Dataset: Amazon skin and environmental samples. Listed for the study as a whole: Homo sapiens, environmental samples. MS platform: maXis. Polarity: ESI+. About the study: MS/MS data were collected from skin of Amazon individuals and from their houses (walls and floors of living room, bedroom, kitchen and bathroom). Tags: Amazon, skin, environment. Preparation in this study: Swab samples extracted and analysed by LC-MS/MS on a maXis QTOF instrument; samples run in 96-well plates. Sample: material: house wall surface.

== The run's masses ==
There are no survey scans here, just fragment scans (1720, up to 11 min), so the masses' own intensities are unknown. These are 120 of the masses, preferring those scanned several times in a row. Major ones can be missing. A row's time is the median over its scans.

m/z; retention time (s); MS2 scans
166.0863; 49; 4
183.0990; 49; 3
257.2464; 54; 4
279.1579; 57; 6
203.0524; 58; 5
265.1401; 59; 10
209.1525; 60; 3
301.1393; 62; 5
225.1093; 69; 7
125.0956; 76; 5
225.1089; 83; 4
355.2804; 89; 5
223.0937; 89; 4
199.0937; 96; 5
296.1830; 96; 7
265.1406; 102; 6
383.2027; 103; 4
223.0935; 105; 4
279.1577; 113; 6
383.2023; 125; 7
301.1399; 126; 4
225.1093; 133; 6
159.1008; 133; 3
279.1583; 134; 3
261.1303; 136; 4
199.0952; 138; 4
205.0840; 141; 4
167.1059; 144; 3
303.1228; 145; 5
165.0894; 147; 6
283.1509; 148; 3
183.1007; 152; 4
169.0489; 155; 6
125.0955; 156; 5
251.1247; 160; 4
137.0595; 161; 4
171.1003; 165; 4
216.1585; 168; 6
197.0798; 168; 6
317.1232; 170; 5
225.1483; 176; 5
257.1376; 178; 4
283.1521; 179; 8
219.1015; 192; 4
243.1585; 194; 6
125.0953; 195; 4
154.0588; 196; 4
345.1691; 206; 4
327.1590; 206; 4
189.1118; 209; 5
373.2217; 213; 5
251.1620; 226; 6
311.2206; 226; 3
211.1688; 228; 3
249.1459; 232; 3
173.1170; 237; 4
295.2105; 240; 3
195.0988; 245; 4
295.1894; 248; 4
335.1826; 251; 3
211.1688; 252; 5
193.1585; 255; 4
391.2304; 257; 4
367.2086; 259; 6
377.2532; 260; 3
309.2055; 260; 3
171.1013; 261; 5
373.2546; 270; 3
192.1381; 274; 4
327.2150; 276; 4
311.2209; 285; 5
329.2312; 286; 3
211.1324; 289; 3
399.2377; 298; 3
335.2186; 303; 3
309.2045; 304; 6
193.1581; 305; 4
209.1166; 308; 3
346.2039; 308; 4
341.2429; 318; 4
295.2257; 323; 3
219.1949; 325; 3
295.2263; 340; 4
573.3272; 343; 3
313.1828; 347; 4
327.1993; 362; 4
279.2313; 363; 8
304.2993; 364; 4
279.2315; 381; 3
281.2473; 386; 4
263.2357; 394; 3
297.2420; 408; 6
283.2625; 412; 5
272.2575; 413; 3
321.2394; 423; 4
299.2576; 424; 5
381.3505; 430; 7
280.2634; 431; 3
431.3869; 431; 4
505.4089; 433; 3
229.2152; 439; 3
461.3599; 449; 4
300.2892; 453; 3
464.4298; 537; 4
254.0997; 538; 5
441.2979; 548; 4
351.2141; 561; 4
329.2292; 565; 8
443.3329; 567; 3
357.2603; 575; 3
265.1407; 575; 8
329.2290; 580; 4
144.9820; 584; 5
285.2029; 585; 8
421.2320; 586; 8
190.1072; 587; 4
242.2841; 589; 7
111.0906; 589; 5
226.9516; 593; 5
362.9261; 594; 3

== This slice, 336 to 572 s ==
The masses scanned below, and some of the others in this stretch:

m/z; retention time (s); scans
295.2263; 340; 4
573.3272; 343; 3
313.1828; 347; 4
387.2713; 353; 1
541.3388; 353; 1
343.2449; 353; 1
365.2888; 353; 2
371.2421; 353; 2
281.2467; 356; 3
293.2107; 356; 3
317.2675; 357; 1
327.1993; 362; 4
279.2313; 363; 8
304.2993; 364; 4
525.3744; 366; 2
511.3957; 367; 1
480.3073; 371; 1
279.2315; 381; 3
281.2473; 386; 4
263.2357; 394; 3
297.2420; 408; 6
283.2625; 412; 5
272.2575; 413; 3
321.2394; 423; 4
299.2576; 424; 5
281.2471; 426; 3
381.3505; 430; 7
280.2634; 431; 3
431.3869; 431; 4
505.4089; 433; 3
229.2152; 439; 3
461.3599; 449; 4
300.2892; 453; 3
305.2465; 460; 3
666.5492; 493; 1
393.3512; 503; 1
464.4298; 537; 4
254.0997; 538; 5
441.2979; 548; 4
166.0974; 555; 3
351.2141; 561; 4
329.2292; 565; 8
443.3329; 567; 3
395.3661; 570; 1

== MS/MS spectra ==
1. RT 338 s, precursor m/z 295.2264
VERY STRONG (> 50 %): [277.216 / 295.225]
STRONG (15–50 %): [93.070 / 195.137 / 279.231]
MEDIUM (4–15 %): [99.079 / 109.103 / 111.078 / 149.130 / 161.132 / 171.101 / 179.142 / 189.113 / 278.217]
Ion formula C18H31O3+; adduct and structure open. Confidence 1.00.
Assigned peaks:
  93.070 = C7H9+
  161.132 = C12H17+
  171.101 = C9H15O3+
  179.142 = C12H19O+
  195.137 = C12H19O2+
  277.216 = C18H29O2+
  295.225 = precursor

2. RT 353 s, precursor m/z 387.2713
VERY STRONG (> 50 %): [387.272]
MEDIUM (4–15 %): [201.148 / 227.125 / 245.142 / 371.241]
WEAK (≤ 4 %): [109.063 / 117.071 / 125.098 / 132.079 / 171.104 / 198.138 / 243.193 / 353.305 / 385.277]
Best ion formula, uncertain: C19H40NaO6+. Another ion of the same compound would help confirm this.

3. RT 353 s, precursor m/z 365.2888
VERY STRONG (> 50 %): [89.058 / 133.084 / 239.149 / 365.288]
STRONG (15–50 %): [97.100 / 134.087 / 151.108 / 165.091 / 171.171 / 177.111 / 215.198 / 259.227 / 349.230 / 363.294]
Best ion formula, uncertain: C19H41O6+. A better scan would help confirm this. Much of the strong signal is not assigned to this ion.

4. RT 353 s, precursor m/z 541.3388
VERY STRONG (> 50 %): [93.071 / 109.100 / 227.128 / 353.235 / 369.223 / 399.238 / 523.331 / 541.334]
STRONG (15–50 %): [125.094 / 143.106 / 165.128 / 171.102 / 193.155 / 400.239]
Small ions: 171.102 C9H15O3+, 93.071 C7H9+. Ranked ion formulas (unconfirmed): C30H45N4O5+, score 0.18.

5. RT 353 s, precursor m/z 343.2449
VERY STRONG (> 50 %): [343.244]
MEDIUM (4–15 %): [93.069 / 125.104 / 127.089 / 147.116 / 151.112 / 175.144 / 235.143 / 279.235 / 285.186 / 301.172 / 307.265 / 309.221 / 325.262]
Best ion formula, uncertain: C17H36NaO5+. Another ion of the same compound would help confirm this.

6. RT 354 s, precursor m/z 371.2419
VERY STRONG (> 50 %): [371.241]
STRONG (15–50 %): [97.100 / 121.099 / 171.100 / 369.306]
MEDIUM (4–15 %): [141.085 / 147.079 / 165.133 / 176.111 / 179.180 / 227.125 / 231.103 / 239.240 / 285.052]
Best ion formula, uncertain: C20H35O6+. A better scan would help confirm this. Much of the strong signal is not assigned to this ion.

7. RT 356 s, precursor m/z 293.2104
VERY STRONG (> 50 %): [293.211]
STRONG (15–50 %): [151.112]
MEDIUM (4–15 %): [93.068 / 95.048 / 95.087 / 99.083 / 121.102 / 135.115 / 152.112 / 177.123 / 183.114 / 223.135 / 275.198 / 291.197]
Best ion formula, uncertain: C18H29O3+.

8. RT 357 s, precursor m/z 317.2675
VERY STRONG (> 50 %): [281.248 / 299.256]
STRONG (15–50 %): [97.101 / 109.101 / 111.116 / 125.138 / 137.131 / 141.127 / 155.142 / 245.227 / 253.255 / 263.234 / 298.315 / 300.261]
Best ion formula, uncertain: C18H37O4+.

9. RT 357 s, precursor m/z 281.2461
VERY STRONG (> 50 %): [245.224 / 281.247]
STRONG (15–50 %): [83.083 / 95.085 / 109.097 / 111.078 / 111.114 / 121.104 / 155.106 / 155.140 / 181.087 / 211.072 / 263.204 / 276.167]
Best ion formula, uncertain: C18H33O2+. A better scan would help confirm this. Much of the strong signal is not assigned to this ion.

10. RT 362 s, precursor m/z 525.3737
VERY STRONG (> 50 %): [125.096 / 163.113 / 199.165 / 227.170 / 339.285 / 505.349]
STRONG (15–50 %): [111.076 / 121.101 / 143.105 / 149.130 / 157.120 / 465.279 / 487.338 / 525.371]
Small ions: 163.113 C11H15O+, 121.101 C9H13+.

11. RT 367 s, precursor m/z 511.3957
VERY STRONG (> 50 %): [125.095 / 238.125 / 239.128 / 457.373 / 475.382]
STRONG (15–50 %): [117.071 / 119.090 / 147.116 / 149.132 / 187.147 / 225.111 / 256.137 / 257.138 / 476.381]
Small ions: 149.132 C11H17+.

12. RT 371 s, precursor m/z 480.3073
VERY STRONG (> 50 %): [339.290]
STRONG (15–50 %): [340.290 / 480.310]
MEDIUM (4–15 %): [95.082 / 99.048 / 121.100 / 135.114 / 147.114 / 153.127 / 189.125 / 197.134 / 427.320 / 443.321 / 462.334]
LPE 18:1, C23H46NO7P, [M+H]+; lysophosphatidylethanolamine by its class-specific fragments.
Assigned peaks:
  153.127 = C10H17O+
  339.290 = C21H39O3+
  480.310 = precursor

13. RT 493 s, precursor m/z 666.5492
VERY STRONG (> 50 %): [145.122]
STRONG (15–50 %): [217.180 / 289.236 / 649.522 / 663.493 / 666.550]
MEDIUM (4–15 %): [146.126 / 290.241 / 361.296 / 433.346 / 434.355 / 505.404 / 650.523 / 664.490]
Likely formula C36H72O9 ([M+NH4]+, ion C36H76NO9+). Confidence 0.80.
Assigned peaks:
  145.122 = C8H17O2+
  217.180 = C12H25O3+
  289.236 = C16H33O4+
  361.296 = C20H41O5+
  649.522 = C36H73O9+
  666.550 = precursor
Possible structures for C36H72O9 [M+NH4]+ (probability):
  0.47 1,6,11,16,21,26,31,36,41-nonaoxacyclopentatetracontane, C1CCOCCCCOCCCCOCCCCOCCCCOCCCCOCCCCOCCCCOCCCCOC1
  0.03 CCC1COC(CC)COC(CC)COC(CC)COC(CC)COC(CC)COC(CC)COC(CC)COC(CC)CO1 (in silico)
  0.50 none of these

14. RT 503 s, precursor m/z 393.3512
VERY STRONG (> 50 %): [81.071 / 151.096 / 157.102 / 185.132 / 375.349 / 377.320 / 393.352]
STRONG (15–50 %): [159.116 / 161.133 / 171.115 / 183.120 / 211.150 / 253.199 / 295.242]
Small ions: 161.133 C12H17+, 81.071 C6H9+.

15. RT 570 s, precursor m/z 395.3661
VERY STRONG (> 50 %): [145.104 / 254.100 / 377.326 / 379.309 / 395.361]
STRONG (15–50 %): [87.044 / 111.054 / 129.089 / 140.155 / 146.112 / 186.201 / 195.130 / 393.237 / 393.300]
Small ions: 87.044 C4H7O2+.

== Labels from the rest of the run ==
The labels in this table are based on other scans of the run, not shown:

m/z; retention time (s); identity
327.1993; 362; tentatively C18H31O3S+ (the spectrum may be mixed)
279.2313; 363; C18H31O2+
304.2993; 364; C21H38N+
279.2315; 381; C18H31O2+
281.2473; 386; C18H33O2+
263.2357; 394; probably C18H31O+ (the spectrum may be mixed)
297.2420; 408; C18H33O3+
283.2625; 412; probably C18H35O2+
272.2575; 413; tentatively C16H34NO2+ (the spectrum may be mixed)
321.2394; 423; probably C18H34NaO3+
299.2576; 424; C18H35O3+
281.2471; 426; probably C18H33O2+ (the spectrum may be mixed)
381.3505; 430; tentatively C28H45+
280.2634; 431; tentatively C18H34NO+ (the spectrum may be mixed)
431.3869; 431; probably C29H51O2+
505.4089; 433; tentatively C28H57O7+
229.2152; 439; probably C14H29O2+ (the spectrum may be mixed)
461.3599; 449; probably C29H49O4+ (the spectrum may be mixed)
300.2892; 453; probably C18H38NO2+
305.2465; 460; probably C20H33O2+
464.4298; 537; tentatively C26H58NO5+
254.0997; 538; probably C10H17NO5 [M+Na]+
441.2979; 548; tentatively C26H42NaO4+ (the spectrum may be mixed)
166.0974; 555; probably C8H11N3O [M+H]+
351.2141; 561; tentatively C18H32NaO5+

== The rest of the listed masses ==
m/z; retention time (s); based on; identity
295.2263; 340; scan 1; C18H31O3+
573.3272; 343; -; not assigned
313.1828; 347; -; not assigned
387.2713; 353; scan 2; tentatively C19H40NaO6+
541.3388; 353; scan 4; not assigned
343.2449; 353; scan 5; tentatively C17H36NaO5+
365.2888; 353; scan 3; tentatively C19H41O6+ (the spectrum may be mixed)
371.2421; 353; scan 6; tentatively C20H35O6+ (the spectrum may be mixed)
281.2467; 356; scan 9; tentatively C18H33O2+ (the spectrum may be mixed)
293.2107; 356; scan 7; tentatively C18H29O3+
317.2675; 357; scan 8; tentatively C18H37O4+
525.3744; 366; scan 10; not assigned
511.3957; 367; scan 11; not assigned
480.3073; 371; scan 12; LPE 18:1, C23H46NO7P [M+H]+
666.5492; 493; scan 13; probably C36H72O9 [M+NH4]+
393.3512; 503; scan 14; not assigned
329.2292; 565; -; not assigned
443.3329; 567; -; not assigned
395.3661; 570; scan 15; not assigned